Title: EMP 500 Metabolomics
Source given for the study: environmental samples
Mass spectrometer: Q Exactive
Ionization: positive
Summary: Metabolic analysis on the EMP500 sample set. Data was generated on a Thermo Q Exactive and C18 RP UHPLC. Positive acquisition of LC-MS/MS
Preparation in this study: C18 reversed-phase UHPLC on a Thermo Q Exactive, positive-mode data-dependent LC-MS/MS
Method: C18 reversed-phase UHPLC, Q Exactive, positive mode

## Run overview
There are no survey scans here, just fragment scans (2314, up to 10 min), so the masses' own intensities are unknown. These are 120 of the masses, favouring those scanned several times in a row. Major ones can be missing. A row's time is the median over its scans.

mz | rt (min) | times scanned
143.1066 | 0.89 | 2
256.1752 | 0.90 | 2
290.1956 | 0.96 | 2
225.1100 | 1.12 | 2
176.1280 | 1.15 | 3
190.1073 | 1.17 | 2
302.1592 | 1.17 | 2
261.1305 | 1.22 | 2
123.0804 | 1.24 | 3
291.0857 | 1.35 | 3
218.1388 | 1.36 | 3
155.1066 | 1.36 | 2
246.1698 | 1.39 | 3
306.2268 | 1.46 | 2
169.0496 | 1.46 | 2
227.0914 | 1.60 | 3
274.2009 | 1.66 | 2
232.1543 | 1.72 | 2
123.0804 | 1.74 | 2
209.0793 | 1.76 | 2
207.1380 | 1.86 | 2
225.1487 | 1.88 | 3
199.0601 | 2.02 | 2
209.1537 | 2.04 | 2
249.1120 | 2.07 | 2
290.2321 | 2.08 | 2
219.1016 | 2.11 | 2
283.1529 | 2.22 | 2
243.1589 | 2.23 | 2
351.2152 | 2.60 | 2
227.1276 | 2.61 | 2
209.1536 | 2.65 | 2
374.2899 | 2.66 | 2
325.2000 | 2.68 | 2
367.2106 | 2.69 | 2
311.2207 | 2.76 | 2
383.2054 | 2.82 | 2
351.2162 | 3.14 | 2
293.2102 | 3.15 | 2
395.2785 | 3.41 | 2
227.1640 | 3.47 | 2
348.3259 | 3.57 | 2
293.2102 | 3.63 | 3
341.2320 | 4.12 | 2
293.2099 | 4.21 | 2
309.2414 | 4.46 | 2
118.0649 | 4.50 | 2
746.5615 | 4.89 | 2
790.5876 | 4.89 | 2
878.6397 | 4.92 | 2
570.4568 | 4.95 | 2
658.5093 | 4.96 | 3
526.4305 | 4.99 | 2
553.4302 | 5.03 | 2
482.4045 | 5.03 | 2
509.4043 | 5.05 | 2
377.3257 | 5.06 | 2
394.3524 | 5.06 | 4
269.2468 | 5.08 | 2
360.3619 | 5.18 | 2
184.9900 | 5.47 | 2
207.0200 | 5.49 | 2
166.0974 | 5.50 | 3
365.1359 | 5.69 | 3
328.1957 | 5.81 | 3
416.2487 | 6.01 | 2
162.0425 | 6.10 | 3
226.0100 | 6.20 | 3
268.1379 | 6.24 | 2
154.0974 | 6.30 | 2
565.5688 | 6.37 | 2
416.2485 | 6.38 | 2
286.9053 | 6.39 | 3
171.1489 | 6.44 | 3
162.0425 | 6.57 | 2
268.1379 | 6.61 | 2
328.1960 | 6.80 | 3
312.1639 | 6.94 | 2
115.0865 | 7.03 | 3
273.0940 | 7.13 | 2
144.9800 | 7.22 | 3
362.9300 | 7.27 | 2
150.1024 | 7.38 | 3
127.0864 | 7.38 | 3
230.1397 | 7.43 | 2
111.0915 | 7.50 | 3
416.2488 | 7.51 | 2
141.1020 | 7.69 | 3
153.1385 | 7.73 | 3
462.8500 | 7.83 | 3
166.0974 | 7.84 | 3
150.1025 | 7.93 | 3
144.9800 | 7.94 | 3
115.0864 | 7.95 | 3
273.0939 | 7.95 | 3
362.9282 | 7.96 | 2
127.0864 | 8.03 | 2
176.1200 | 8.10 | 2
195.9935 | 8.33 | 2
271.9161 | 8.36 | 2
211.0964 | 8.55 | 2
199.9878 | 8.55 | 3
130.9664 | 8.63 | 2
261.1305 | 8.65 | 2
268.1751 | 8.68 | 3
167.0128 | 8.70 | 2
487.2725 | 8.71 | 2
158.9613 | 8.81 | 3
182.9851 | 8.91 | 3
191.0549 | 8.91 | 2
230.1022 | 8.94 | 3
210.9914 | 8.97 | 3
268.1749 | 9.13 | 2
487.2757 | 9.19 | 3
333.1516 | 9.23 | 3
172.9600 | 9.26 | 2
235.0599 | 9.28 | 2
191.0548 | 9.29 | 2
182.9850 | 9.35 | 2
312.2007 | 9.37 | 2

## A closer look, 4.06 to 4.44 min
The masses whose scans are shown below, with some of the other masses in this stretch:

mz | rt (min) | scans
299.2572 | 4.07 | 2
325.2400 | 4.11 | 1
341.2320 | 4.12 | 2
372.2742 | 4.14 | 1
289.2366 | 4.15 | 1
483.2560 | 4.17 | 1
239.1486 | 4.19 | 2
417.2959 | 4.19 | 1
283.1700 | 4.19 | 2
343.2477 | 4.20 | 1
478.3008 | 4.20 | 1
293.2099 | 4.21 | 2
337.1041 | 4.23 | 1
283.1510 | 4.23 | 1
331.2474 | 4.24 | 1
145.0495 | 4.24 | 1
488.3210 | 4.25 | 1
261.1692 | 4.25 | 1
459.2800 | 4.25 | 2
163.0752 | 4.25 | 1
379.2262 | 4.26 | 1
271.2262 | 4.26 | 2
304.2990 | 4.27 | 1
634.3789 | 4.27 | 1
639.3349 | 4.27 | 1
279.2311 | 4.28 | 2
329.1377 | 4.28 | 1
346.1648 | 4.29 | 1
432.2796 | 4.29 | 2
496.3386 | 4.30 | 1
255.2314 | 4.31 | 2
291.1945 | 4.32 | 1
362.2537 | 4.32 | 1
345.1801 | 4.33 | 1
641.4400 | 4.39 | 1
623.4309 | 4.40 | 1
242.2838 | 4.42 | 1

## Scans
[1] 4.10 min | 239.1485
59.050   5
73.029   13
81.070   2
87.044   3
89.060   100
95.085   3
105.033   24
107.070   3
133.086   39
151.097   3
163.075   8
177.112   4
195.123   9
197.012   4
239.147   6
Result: Tentatively pentaethylene glycol, OCCOCCOCCOCCOCCO (C10H22O6, [M+H]+).
Assigned peaks:
  239.147 = precursor
  195.123 = C8H19O5+ (loss of C2H4O)
  133.086 = C6H13O3+
  105.033 = C7H5O+
  89.060 = C4H9O2+
  73.029 = C3H5O2+
  59.050 = C3H7O+
Ranked candidates for C10H22O6 [M+H]+:
  65% pentaethylene glycol, OCCOCCOCCOCCOCCO
  35% something else

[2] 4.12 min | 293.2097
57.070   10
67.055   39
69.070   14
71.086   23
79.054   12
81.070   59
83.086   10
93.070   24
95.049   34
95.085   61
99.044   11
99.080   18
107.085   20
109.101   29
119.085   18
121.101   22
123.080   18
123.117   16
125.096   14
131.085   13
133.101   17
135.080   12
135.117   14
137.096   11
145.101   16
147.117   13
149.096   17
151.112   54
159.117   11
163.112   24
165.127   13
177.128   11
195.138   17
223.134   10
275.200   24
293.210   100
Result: Composition C16H30NaO3+; not identified further. This ion alone may not settle the call.
Assigned peaks:
  293.210 = precursor
  275.200 = C16H28NaO2+ (loss of H2O)
  195.138 = C12H19O2+
  165.127 = C11H17O+
  159.117 = C12H15+
  151.112 = C10H15O+
  149.096 = C10H13O+
  147.117 = C11H15+
  145.101 = C11H13+
  137.096 = C9H13O+
  135.117 = C10H15+
  135.080 = C9H11O+
  133.101 = C10H13+
  131.085 = C10H11+
  125.096 = C8H13O+
  123.117 = C9H15+
  123.080 = C8H11O+
  121.101 = C9H13+
  119.085 = C9H11+
  109.101 = C8H13+
  107.085 = C8H11+
  99.080 = C6H11O+
  99.044 = C5H7O2+
  95.085 = C7H11+
  95.049 = C6H7O+
  93.070 = C7H9+
  83.086 = C6H11+
  81.070 = C6H9+
  79.054 = C6H7+
  71.086 = C5H11+
  69.070 = C5H9+
  67.055 = C5H7+
  57.070 = C4H9+

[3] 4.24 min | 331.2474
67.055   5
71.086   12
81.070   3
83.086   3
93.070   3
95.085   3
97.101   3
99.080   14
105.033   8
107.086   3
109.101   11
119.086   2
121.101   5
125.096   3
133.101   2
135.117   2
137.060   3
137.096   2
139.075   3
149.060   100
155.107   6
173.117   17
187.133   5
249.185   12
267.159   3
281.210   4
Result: C18H35O5+; most likely C18H34O5 as [M+H]+. No structure assigned.
Assigned peaks:
  249.185 = C16H25O2+
  187.133 = C10H19O3+
  173.117 = C9H17O3+
  155.107 = C9H15O2+
  149.060 = C9H9O2+
  121.101 = C9H13+
  109.101 = C8H13+
  105.033 = C7H5O+
  99.080 = C6H11O+
  71.086 = C5H11+
  67.055 = C5H7+
Ranked candidates for C18H34O5 [M+H]+:
  13% COC(=O)CCCCCCCC(O)CCCCCCC(=O)OC (in silico)
  87% something else

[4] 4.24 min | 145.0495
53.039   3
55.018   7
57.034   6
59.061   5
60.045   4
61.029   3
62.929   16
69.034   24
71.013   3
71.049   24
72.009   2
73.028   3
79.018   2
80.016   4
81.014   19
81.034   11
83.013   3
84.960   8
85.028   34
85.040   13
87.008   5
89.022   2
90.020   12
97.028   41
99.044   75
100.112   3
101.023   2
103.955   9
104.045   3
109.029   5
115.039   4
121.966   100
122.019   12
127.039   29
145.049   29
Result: Composition C6H9O4+; not identified further. May be an in-source fragment.
Assigned peaks:
  145.049 = precursor
  127.039 = C6H7O3+ (loss of H2O)
  109.029 = C6H5O2+ (loss of 2 H2O)
  99.044 = C5H7O2+ (loss of CH2O2)
  97.028 = C5H5O2+ (loss of CH4O2)
  87.008 = C3H3O3+ (loss of C3H6O)
  85.028 = C4H5O2+ (loss of C2H4O2)
  81.034 = C5H5O+ (loss of CH2O2 + H2O)
  71.049 = C4H7O+ (loss of C2H2O3)
  69.034 = C4H5O+ (loss of C2H4O3)
  57.034 = C3H5O+ (loss of C3H4O3)
  55.018 = C3H3O+ (loss of C3H6O3)

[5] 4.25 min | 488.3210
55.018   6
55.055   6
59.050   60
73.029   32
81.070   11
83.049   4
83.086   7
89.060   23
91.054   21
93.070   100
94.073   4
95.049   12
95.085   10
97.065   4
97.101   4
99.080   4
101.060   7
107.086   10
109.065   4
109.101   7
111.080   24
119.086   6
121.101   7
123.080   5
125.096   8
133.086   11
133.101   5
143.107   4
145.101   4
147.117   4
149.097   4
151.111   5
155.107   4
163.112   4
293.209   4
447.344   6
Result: Candidate ion formulas, none certain: C25H46NO8+, score 0.47. Fragments with one fitting formula: 125.096 C8H13O+, 121.101 C9H13+, 119.086 C9H11+, 109.101 C8H13+, 107.086 C8H11+, 101.060 C5H9O2+, 95.085 C7H11+, 93.070 C7H9+, 91.054 C7H7+, 89.060 C4H9O2+, 83.086 C6H11+, 81.070 C6H9+, 73.029 C3H5O2+, 59.050 C3H7O+, 55.055 C4H7+, 55.018 C3H3O+. Possible markers: 91.054 (benzyl or tropylium), 89.060 (polyethylene glycol unit).

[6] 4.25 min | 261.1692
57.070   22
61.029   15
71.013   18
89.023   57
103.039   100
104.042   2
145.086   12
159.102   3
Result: C13H25O5+; most likely C13H24O5 as [M+H]+. No structure assigned.
Assigned peaks:
  145.086 = C7H13O3+
  103.039 = C4H7O3+
  89.023 = C3H5O3+
  71.013 = C3H3O2+
  61.029 = C2H5O2+
  57.070 = C4H9+

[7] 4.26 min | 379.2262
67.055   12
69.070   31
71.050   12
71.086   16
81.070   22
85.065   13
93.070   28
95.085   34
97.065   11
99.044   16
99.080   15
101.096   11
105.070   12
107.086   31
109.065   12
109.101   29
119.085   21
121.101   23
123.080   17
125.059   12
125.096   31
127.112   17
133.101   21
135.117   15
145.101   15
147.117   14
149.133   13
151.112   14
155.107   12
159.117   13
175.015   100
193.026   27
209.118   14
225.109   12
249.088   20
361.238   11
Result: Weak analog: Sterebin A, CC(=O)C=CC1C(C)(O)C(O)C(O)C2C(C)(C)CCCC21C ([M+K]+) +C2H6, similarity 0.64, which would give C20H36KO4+. Fragments with one fitting formula: 159.117 C12H15+, 155.107 C9H15O2+, 149.133 C11H17+, 147.117 C11H15+, 145.101 C11H13+, 135.117 C10H15+, 133.101 C10H13+, 121.101 C9H13+, 119.085 C9H11+, 109.101 C8H13+, 107.086 C8H11+, 105.070 C8H9+, 95.085 C7H11+, 93.070 C7H9+, 85.065 C5H9O+, 81.070 C6H9+, 71.086 C5H11+, 71.050 C4H7O+, 69.070 C5H9+, 67.055 C5H7+.

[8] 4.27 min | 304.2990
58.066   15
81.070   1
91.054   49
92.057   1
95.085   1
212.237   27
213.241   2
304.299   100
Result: Tentatively Benzododecinium, CCCCCCCCCCCC[N+](C)(C)Cc1ccccc1 or a related isomer (C21H38N, [M]+). Likely class: Benzene and substituted derivatives.
Assigned peaks:
  304.299 = precursor
  212.237 = C14H30N+ (loss of C7H8)
  91.054 = C7H7+
  58.066 = C3H8N+

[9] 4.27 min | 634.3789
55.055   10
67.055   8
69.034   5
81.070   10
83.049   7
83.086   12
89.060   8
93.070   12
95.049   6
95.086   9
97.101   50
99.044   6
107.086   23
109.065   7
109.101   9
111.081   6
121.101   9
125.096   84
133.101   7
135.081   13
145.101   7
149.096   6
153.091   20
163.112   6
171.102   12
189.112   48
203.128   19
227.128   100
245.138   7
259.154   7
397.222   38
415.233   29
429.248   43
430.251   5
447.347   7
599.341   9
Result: C31H56NO12+; most likely C31H52O12 as [M+NH4]+. No structure assigned.
Assigned peaks:
  599.341 = C31H51O11+ (loss of H2O + NH3)
  447.347 = C28H47O4+
  429.248 = C22H37O8+
  415.233 = C21H35O8+
  397.222 = C21H33O7+
  259.154 = C13H23O5+
  245.138 = C12H21O5+
  227.128 = C12H19O4+
  203.128 = C10H19O4+
  189.112 = C9H17O4+
  171.102 = C9H15O3+
  163.112 = C11H15O+
  153.091 = C9H13O2+
  149.096 = C10H13O+
  145.101 = C11H13+
  135.081 = C9H11O+
  133.101 = C10H13+
  125.096 = C8H13O+
  121.101 = C9H13+
  111.081 = C7H11O+
  109.101 = C8H13+
  109.065 = C7H9O+
  107.086 = C8H11+
  99.044 = C5H7O2+
  97.101 = C7H13+
  95.086 = C7H11+
  95.049 = C6H7O+
  93.070 = C7H9+
  89.060 = C4H9O2+
  83.086 = C6H11+
  83.049 = C5H7O+
  81.070 = C6H9+
  69.034 = C4H5O+
  67.055 = C5H7+
  55.055 = C4H7+

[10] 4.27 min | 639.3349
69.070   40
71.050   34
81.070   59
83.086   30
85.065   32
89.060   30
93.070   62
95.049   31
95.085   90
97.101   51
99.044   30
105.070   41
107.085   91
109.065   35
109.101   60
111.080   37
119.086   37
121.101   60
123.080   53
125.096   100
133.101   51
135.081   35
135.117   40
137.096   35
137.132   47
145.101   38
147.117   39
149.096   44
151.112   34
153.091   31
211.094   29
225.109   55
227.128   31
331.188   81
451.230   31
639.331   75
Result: Comes out with scan 9, and together they fit one molecule, C31H52O12, as [M+NH4]+ there and [M+Na]+ here. That would make the ion C31H52NaO12+.
Assigned peaks:
  639.331 = precursor
  331.188 = C18H28NaO4+
  227.128 = C12H19O4+
  225.109 = C10H18NaO4+
  211.094 = C9H16NaO4+
  153.091 = C9H13O2+
  151.112 = C10H15O+
  149.096 = C10H13O+
  147.117 = C11H15+
  145.101 = C11H13+
  137.132 = C10H17+
  137.096 = C9H13O+
  135.117 = C10H15+
  135.081 = C9H11O+
  133.101 = C10H13+
  125.096 = C8H13O+
  123.080 = C8H11O+
  121.101 = C9H13+
  119.086 = C9H11+
  111.080 = C7H11O+
  109.101 = C8H13+
  109.065 = C7H9O+
  107.085 = C8H11+
  105.070 = C8H9+
  99.044 = C5H7O2+
  97.101 = C7H13+
  95.085 = C7H11+
  95.049 = C6H7O+
  93.070 = C7H9+
  89.060 = C4H9O2+
  85.065 = C5H9O+
  83.086 = C6H11+
  81.070 = C6H9+
  71.050 = C4H7O+
  69.070 = C5H9+

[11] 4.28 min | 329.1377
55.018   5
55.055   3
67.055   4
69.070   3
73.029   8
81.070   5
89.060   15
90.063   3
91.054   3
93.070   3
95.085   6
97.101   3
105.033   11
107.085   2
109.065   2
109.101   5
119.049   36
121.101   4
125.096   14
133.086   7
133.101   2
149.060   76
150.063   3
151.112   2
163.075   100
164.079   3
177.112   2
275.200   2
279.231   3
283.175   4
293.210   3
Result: C19H21O5+; most likely C19H20O5 as [M+H]+. No structure assigned. Likely class: Benzene and substituted derivatives.
Assigned peaks:
  163.075 = C10H11O2+
  149.060 = C9H9O2+
  125.096 = C8H13O+
  119.049 = C8H7O+
  109.101 = C8H13+
  105.033 = C7H5O+
  95.085 = C7H11+
  81.070 = C6H9+
  73.029 = C3H5O2+
  55.018 = C3H3O+

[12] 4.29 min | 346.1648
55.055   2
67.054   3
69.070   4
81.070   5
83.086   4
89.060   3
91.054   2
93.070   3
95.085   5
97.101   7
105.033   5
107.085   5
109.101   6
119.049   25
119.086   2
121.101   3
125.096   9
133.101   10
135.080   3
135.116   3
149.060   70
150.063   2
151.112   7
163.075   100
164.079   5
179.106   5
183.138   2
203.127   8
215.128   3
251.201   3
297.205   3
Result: Appears at about the same time as scan 11, and together they fit one molecule, C19H20O5, as [M+H]+ there and [M+NH4]+ here. So this ion is probably C19H24NO5+.
Assigned peaks:
  203.127 = C10H19O4+
  179.106 = C11H15O2+
  163.075 = C10H11O2+
  151.112 = C10H15O+
  149.060 = C9H9O2+
  133.101 = C10H13+
  125.096 = C8H13O+
  119.049 = C8H7O+
  109.101 = C8H13+
  107.085 = C8H11+
  105.033 = C7H5O+
  97.101 = C7H13+
  95.085 = C7H11+
  81.070 = C6H9+
Ranked candidates for C19H20O5 [M+NH4]+:
  39% 2-(2-benzoyloxyethoxy)ethyl 4-methylbenzoate, Cc1ccc(C(=O)OCCOCCOC(=O)c2ccccc2)cc1
  4% Cc1cccc(C(=O)OCCOCCOC(=O)c2ccccc2)c1 (in silico)
  57% something else

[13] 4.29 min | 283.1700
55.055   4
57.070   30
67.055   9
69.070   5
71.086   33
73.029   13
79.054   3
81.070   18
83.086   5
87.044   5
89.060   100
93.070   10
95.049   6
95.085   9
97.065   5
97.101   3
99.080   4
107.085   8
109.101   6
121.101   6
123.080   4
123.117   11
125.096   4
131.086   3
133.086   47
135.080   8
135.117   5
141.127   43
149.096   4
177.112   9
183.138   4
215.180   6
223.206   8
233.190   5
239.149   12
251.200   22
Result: Fragments with one fitting formula: 123.117 C9H15+, 121.101 C9H13+, 109.101 C8H13+, 107.085 C8H11+, 95.085 C7H11+, 93.070 C7H9+, 89.060 C4H9O2+, 87.044 C4H7O2+, 81.070 C6H9+, 73.029 C3H5O2+, 71.086 C5H11+, 69.070 C5H9+, 67.055 C5H7+, 57.070 C4H9+. Possible markers: 89.060 (polyethylene glycol unit).

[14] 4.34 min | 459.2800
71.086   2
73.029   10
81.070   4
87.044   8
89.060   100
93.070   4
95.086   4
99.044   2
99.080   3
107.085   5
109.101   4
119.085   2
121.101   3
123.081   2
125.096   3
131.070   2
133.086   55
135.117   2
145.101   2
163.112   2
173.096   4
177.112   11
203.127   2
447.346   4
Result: Tentatively decaethylene glycol, OCCOCCOCCOCCOCCOCCOCCOCCOCCOCCO (C20H42O11, [M+H]+). Likely class: Organooxygen compounds.
Assigned peaks:
  177.112 = C8H17O4+
  133.086 = C6H13O3+
  107.085 = C8H11+
  95.086 = C7H11+
  89.060 = C4H9O2+
  87.044 = C4H7O2+
  73.029 = C3H5O2+
Ranked candidates for C20H42O11 [M+H]+:
  64% decaethylene glycol, OCCOCCOCCOCCOCCOCCOCCOCCOCCOCCO
  36% something else

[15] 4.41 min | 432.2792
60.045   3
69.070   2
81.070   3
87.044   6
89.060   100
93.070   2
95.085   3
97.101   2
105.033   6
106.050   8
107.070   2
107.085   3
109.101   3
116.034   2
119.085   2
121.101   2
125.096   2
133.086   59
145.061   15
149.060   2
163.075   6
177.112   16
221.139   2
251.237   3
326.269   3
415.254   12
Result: Likely Nonaethylene glycol, OCCOCCOCCOCCOCCOCCOCCOCCOCCO (C18H38O10, [M+NH4]+).
Assigned peaks:
  415.254 = C18H39O10+ (loss of NH3)
  177.112 = C8H17O4+
  163.075 = C10H11O2+
  133.086 = C6H13O3+
  105.033 = C7H5O+
  89.060 = C4H9O2+
  87.044 = C4H7O2+
Ranked candidates for C18H38O10 [M+NH4]+:
  84% Nonaethylene glycol, OCCOCCOCCOCCOCCOCCOCCOCCOCCO
  16% something else

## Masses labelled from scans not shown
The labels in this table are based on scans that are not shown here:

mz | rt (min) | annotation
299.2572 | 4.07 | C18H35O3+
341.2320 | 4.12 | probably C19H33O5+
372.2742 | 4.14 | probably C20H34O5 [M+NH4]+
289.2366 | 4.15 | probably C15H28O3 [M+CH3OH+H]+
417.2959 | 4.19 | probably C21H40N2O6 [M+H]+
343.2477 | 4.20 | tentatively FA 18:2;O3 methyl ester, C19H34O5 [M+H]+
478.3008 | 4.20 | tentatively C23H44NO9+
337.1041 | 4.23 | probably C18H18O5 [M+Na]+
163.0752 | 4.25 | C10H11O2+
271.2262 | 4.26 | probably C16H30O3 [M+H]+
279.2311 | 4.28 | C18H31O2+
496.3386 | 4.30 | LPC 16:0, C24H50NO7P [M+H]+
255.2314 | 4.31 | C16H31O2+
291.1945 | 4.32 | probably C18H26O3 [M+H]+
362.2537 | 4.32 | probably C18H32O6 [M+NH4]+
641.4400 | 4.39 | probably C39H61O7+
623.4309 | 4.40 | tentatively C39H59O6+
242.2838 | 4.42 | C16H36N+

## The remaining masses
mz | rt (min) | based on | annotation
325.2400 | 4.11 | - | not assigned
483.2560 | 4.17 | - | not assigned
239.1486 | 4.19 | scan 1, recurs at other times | tentatively pentaethylene glycol, C10H22O6 [M+H]+, usually a lab contaminant (perhaps background, or a peak's tail)
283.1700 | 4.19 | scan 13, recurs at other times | not assigned (perhaps background, or a peak's tail)
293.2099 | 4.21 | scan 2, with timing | probably [M+Na]+ of the molecule that gives 271.2262 (C16H30O3)
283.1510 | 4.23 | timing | probably [M+Na]+ of the molecule that gives 261.1692 (C13H24O5)
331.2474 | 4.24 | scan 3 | probably C18H34O5 [M+H]+
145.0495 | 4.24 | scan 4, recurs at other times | C6H9O4+ (perhaps background, or a peak's tail)
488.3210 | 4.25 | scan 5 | not assigned
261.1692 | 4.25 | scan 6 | probably C13H24O5 [M+H]+
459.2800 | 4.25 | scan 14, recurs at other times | tentatively decaethylene glycol, C20H42O11 [M+H]+, usually a lab contaminant (perhaps background, or a peak's tail)
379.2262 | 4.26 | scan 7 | not assigned
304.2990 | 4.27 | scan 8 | tentatively Benzododecinium or an isomer, C21H38N [M]+, usually a lab contaminant
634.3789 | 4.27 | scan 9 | probably C31H52O12 [M+NH4]+
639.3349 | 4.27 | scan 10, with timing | probably [M+Na]+ of the molecule that gives 634.3789 (C31H52O12)
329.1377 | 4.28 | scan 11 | probably C19H20O5 [M+H]+
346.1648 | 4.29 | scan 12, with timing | probably [M+NH4]+ of the molecule that gives 329.1377 (C19H20O5)
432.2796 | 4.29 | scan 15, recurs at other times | likely Nonaethylene glycol, C18H38O10 [M+NH4]+, usually a lab contaminant (perhaps background, or a peak's tail)
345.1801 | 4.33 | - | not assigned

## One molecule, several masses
- At 4.25 min, 2 masses probably come from one molecule, C13H24O5: 261.1692 [M+H]+ and 283.1510 [M+Na]+.
- At 4.26 min, 2 masses probably come from one molecule, C16H30O3: 271.2262 [M+H]+ and 293.2099 [M+Na]+.
- At 4.27 min, 2 masses probably come from one molecule, C31H52O12: 634.3789 [M+NH4]+ and 639.3349 [M+Na]+.
- At 4.28 min, 2 masses probably come from one molecule, C19H20O5: 329.1377 [M+H]+ and 346.1648 [M+NH4]+.